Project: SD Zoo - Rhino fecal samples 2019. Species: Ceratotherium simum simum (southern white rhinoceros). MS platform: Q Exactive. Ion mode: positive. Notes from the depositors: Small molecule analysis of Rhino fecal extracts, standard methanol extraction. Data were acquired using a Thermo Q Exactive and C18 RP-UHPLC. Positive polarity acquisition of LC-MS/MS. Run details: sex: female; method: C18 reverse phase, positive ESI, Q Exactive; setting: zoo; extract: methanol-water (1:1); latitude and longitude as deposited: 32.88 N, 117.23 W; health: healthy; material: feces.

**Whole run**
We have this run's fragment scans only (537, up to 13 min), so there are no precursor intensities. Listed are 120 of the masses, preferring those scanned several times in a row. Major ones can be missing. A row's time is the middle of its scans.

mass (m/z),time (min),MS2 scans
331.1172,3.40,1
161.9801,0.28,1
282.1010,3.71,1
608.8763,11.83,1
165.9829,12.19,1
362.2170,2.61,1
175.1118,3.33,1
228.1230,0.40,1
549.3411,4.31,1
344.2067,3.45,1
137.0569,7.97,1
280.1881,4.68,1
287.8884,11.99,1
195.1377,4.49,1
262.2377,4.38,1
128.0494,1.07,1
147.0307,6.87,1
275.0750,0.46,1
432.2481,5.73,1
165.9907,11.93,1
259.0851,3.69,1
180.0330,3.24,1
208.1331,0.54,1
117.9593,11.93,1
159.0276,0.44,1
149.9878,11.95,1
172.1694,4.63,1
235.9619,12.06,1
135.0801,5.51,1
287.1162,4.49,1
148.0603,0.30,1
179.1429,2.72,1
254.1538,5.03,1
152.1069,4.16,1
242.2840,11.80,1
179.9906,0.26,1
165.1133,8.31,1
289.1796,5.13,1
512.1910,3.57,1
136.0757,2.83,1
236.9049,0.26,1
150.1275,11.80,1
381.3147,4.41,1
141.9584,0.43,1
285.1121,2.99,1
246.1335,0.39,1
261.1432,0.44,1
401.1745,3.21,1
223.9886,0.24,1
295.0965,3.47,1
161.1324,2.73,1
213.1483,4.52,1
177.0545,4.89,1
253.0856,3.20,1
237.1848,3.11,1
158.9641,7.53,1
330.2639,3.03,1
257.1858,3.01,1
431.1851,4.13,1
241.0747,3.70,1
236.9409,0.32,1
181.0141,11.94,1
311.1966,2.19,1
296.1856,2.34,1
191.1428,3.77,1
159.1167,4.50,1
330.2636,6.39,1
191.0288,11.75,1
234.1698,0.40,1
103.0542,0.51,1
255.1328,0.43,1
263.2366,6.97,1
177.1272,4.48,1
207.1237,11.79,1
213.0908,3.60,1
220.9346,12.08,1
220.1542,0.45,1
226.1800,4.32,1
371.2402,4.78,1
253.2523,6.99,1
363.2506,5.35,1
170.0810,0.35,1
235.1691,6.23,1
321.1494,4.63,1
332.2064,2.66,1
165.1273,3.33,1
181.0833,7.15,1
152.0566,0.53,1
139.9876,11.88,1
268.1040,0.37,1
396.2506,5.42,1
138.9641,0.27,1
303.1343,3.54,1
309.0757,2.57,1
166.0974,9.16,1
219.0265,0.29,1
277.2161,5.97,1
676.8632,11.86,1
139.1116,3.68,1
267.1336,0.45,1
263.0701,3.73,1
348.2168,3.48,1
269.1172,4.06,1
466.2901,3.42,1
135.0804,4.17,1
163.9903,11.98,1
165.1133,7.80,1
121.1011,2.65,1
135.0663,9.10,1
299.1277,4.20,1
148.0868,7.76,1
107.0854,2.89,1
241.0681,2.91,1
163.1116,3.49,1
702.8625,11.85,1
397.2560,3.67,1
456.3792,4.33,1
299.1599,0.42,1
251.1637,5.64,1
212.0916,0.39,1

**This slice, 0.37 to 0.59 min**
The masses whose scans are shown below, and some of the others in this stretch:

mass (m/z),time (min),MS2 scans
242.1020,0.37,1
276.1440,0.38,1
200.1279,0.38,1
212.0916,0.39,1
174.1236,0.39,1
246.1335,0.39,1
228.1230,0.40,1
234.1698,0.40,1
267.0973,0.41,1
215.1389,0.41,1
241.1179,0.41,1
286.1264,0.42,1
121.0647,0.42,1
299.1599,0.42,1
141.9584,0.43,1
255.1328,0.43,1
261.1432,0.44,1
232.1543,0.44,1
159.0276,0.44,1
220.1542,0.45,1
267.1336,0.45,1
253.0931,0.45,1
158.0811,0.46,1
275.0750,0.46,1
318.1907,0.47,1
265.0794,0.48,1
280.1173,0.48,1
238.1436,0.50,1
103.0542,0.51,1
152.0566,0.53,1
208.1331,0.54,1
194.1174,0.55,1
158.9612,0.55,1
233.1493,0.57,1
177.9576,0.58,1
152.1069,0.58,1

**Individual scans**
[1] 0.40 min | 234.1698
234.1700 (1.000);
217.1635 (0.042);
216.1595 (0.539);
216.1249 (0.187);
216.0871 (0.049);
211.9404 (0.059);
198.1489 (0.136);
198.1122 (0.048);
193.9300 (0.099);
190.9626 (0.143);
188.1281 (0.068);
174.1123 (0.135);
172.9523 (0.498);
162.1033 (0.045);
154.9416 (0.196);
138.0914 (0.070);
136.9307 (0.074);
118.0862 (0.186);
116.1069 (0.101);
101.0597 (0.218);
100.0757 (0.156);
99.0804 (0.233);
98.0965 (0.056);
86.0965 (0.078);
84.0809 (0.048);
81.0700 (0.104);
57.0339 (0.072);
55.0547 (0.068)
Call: Likely formula C11H23NO4 ([M+H]+, ion C11H24NO4+). Estimated probability 0.72.
Annotated peaks: 234.1700 C11H24NO4+ (precursor) | 216.1595 C11H22NO3+ (H2O lost) | 198.1489 C11H20NO2+ (2 H2O lost) | 188.1281 C9H18NO3+ (C2H6O lost) | 174.1123 C8H16NO3+ (C3H8O lost) | 138.0914 C8H12NO+ | 118.0862 C5H12NO2+ | 116.1069 C6H14NO+ | 101.0597 C5H9O2+ | 100.0757 C5H10NO+ | 99.0804 C6H11O+ | 98.0965 C6H12N+ | 86.0965 C5H12N+ | 84.0809 C5H10N+ | 81.0700 C6H9+ | 57.0339 C3H5O+ | 55.0547 C4H7+

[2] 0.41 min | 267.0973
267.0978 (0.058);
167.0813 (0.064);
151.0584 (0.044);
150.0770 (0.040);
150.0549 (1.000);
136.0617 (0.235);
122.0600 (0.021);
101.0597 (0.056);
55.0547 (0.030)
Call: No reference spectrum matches. Candidate ion formulas, none certain: C12H15N2O5+, score 0.55. Top candidate: [M+H]+ of C12H14N2O5. Under C12H15N2O5+: assigned product ions: 167.0813 C8H11N2O2+, 150.0549 C8H8NO2+, 101.0597 C5H9O2+.

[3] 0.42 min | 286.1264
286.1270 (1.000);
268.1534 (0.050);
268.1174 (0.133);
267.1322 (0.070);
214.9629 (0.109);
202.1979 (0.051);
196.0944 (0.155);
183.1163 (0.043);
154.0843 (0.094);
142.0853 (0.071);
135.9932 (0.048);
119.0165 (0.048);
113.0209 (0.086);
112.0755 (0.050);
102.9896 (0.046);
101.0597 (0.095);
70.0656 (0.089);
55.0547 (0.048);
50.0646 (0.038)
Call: Tentative composition C11H21NNaO6+. Another ion of the same compound would help confirm this. Estimated probability 0.76.
Annotated peaks: 286.1270 C11H21NNaO6+ (precursor) | 196.0944 C8H15NNaO3+ (C3H6O3 lost) | 154.0843 C6H13NNaO2+ | 142.0853 C7H12NO2+ | 113.0209 C3H6NaO3+ | 112.0755 C6H10NO+ | 101.0597 C5H9O2+ | 70.0656 C4H8N+ | 55.0547 C4H7+

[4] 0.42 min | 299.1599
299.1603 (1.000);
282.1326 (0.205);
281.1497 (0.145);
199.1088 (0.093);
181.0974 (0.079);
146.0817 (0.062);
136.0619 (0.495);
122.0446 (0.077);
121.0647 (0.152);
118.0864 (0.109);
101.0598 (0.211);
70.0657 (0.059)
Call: Composition C14H23N2O5+; not identified further. This scan alone may not settle the call. Estimated probability 0.94.
Annotated peaks: 299.1603 C14H23N2O5+ (precursor) | 282.1326 C14H20NO5+ (NH3 lost) | 281.1497 C14H21N2O4+ (H2O lost) | 181.0974 C9H13N2O2+ | 146.0817 C6H12NO3+ | 122.0446 C3H8NO4+ | 121.0647 C8H9O+ | 118.0864 C5H12NO2+ | 101.0598 C5H9O2+ | 70.0657 C4H8N+

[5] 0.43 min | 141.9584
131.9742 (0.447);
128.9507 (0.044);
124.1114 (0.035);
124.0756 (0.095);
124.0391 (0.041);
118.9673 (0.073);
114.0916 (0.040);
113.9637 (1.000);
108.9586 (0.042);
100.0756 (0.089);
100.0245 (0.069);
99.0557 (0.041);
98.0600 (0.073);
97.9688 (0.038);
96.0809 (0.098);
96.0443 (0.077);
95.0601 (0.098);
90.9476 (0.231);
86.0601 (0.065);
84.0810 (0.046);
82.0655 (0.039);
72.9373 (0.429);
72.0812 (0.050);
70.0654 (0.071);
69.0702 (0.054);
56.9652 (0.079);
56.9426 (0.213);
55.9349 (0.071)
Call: Likely inorganic or metal-containing ion. Estimated probability 0.80.

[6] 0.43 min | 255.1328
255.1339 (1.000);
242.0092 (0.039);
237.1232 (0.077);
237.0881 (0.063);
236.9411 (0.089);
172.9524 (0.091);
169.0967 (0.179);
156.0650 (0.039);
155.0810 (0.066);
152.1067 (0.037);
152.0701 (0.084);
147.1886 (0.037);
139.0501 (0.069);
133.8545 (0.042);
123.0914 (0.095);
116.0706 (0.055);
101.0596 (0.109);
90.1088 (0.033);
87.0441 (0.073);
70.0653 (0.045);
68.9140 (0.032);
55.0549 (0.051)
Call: Composition C12H19N2O4+; not identified further. This scan alone may not settle the call. Estimated probability 0.92.
Annotated peaks: 255.1339 C12H19N2O4+ (precursor) | 237.1232 C12H17N2O3+ (H2O lost) | 169.0967 C8H13N2O2+ (C4H6O2 lost) | 156.0650 C7H10NO3+ (C5H9NO lost) | 155.0810 C7H11N2O2+ | 152.1067 C9H14NO+ | 152.0701 C8H10NO2+ | 139.0501 C6H7N2O2+ | 123.0914 C7H11N2+ | 116.0706 C5H10NO2+ | 101.0596 C5H9O2+ | 87.0441 C4H7O2+ | 70.0653 C4H8N+ | 55.0549 C4H7+

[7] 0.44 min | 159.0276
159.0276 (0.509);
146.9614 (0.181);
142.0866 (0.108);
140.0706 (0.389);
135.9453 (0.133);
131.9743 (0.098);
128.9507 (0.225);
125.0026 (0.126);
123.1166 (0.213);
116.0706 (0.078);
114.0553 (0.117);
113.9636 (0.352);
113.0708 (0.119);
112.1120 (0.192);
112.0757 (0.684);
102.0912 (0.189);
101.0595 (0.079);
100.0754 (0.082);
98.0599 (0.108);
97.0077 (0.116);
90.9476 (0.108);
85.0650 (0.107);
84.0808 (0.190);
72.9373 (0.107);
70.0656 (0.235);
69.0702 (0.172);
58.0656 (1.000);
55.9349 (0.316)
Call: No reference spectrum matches. No confident formula.

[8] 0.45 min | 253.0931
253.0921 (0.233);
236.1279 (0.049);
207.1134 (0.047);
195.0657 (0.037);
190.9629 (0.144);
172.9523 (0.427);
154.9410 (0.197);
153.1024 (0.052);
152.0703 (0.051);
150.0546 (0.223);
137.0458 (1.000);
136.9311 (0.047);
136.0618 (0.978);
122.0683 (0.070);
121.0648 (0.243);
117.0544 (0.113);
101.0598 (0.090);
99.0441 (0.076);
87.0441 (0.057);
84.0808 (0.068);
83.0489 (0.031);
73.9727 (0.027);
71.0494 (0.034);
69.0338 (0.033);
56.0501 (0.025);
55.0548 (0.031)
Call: Tentatively Deoxyinosine, O=c1[nH]cnc2c1ncn2C1CC(O)C(CO)O1 or a related isomer (C10H12N4O4, [M+H]+).

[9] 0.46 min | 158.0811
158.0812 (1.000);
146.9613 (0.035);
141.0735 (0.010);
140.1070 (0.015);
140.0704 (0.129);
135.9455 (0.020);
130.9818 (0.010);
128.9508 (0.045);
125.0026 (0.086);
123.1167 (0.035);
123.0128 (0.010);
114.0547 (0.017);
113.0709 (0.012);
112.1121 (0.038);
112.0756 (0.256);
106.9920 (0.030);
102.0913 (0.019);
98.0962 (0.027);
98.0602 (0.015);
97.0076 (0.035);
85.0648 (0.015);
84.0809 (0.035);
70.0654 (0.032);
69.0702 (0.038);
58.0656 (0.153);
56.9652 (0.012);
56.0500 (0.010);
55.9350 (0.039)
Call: Likely formula C7H11NO3 ([M+H]+, ion C7H12NO3+). Estimated probability 0.82.
Annotated peaks: 158.0812 C7H12NO3+ (precursor) | 140.0704 C7H10NO2+ (H2O lost) | 114.0547 C5H8NO2+ (C2H4O lost) | 112.0756 C6H10NO+ (CH2O2 lost) | 102.0913 C5H12NO+ (C2O2 lost) | 98.0602 C5H8NO+ (C2H4O2 lost) | 85.0648 C5H9O+ (C2H3NO2 lost) | 84.0809 C5H10N+ (C2H2O3 lost) | 70.0654 C4H8N+ (C3H4O3 lost) | 69.0702 C5H9+ (C2H3NO3 lost) | 58.0656 C3H8N+

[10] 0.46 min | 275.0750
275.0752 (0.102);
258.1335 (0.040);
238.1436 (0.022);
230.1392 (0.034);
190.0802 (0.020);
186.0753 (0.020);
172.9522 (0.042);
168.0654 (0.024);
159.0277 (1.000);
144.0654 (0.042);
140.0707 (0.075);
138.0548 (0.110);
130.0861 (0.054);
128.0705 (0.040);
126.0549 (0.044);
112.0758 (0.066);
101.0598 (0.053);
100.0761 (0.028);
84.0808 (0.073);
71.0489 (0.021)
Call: Appears at about the same time as scan 8, and the two masses fit one molecule, C10H12N4O4, as [M+H]+ there and [M+Na]+ here. Tentatively Deoxyinosine, O=c1[nH]cnc2c1ncn2C1CC(O)C(CO)O1 or a related isomer (C10H12N4O4, [M+Na]+). Estimated probability 0.63.
Annotated peaks: 275.0752 C10H12N4NaO4+ (precursor) | 159.0277 C5H4N4NaO+ | 144.0654 C6H10NO3+ | 140.0707 C7H10NO2+ | 138.0548 C7H8NO2+ | 126.0549 C6H8NO2+ | 112.0758 C6H10NO+ | 101.0598 C5H9O2+ | 84.0808 C5H10N+
Chance of each structure for C10H12N4O4 [M+Na]+: 0.48 Deoxyinosine, O=c1[nH]cnc2c1ncn2C1CC(O)C(CO)O1 | 0.52 none of these

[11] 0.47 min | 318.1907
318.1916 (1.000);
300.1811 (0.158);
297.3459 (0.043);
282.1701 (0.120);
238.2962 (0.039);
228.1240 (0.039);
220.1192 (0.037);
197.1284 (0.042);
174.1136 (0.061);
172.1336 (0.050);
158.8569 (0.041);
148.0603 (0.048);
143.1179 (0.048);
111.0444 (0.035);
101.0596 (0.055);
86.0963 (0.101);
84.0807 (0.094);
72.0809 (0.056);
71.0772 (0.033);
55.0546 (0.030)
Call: Tentative composition C15H28NO6+. Estimated probability 0.65.
Annotated peaks: 318.1916 C15H28NO6+ (precursor) | 300.1811 C15H26NO5+ (H2O lost) | 282.1701 C15H24NO4+ (2 H2O lost) | 228.1240 C11H18NO4+ (C4H10O2 lost) | 172.1336 C9H18NO2+ | 148.0603 C5H10NO4+ | 111.0444 C6H7O2+ | 101.0596 C5H9O2+ | 86.0963 C5H12N+ | 84.0807 C5H10N+ | 72.0809 C4H10N+ | 55.0546 C4H7+

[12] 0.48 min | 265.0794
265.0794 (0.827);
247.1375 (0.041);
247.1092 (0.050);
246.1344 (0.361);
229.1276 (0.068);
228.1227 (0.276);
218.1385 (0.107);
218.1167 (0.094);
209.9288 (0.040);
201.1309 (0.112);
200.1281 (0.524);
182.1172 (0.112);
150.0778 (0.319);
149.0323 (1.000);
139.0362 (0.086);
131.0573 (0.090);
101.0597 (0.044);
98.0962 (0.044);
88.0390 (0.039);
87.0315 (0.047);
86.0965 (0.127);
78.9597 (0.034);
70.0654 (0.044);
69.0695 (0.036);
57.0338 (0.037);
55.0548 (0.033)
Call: Likely Thymidine, Cc1cn(C2CC(O)C(CO)O2)c(=O)[nH]c1=O (C10H14N2O5, [M+Na]+).

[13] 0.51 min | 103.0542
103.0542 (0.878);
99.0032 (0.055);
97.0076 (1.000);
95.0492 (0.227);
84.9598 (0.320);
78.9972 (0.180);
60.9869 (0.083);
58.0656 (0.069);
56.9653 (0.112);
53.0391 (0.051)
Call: Composition C8H7+; not identified further. Possibly formed in the source. Some main peaks are unassigned, so the spectrum may be mixed.

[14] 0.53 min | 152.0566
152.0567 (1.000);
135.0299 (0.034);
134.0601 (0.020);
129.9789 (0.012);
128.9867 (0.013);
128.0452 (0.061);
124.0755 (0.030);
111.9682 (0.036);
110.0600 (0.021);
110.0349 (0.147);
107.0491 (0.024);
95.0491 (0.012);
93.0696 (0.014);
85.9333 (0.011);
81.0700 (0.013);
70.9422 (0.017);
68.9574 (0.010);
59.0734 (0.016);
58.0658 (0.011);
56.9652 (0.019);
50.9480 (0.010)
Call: Composition C5H6N5O+; not identified further.

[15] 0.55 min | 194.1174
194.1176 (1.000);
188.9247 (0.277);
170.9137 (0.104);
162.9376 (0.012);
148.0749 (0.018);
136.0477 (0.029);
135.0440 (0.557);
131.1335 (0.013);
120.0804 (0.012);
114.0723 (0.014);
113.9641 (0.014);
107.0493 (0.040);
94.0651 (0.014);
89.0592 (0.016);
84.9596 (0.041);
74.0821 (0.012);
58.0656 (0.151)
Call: Tentatively (4-carboxyphenyl)methyl-trimethylazanium, C[N+](C)(C)Cc1ccc(C(=O)O)cc1 (C11H16NO2, [M]+). Estimated probability 0.67.
Annotated peaks: 194.1176 C11H16NO2+ (precursor) | 135.0440 C8H7O2+ (C3H9N lost) | 107.0493 C7H7O+ (C4H9NO lost) | 58.0656 C3H8N+
Chance of each structure for C11H16NO2 [M]+: 0.67 (4-carboxyphenyl)methyl-trimethylazanium, C[N+](C)(C)Cc1ccc(C(=O)O)cc1 | 0.03 (3-carboxyphenyl)methyl-trimethylazanium, C[N+](C)(C)Cc1cccc(C(=O)O)c1 | 0.30 none of these

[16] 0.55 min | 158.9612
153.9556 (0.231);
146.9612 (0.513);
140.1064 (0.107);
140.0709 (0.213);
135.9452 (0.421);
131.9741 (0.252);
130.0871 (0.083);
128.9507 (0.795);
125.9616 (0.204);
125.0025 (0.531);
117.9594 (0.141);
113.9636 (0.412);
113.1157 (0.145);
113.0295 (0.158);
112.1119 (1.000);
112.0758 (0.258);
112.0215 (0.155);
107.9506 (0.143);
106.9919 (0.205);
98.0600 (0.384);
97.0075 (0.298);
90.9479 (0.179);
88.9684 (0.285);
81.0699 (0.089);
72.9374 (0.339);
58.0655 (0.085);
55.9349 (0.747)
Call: Reads as iron adduct ion (FeC3H5NO3+). Estimated probability 0.97.

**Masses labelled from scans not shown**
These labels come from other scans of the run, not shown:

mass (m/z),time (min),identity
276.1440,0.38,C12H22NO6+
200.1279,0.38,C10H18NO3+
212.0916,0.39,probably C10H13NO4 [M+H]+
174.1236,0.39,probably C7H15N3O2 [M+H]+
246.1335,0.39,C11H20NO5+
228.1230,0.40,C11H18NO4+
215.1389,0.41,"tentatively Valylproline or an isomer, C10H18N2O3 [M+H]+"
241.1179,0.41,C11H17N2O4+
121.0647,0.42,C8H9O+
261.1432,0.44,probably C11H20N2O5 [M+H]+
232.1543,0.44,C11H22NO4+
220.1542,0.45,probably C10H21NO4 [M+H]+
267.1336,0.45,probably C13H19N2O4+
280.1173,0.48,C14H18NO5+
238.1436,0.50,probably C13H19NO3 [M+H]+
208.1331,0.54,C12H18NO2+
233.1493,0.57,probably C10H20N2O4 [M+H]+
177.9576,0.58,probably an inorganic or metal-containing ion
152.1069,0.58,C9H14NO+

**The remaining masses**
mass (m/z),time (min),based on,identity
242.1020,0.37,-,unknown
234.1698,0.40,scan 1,probably C11H23NO4 [M+H]+
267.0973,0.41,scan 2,unknown
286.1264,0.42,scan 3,tentatively C11H21NNaO6+
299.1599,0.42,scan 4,probably C14H23N2O5+
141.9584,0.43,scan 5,probably an inorganic or metal-containing ion
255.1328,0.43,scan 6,probably C12H19N2O4+
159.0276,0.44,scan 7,unknown
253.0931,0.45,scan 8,"tentatively Deoxyinosine or an isomer, C10H12N4O4 [M+H]+"
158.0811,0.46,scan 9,probably C7H11NO3 [M+H]+
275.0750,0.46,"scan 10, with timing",probably [M+Na]+ of the molecule that gives 253.0931 (tentatively Deoxyinosine or an isomer)
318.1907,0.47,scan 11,tentatively C15H28NO6+
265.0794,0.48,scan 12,"likely Thymidine, C10H14N2O5 [M+Na]+"
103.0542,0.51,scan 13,probably C8H7+ (the spectrum may be mixed)
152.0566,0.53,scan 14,probably C5H6N5O+
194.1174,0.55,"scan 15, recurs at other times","tentatively (4-carboxyphenyl)methyl-trimethylazanium, C11H16NO2 [M]+, usually a lab contaminant (perhaps background, or a peak's tail)"
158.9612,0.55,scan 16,probably an iron adduct ion

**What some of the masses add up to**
- At 0.45 min, 2 masses probably come from one molecule, tentatively Deoxyinosine or an isomer (C10H12N4O4): 253.0931 [M+H]+ and 275.0750 [M+Na]+.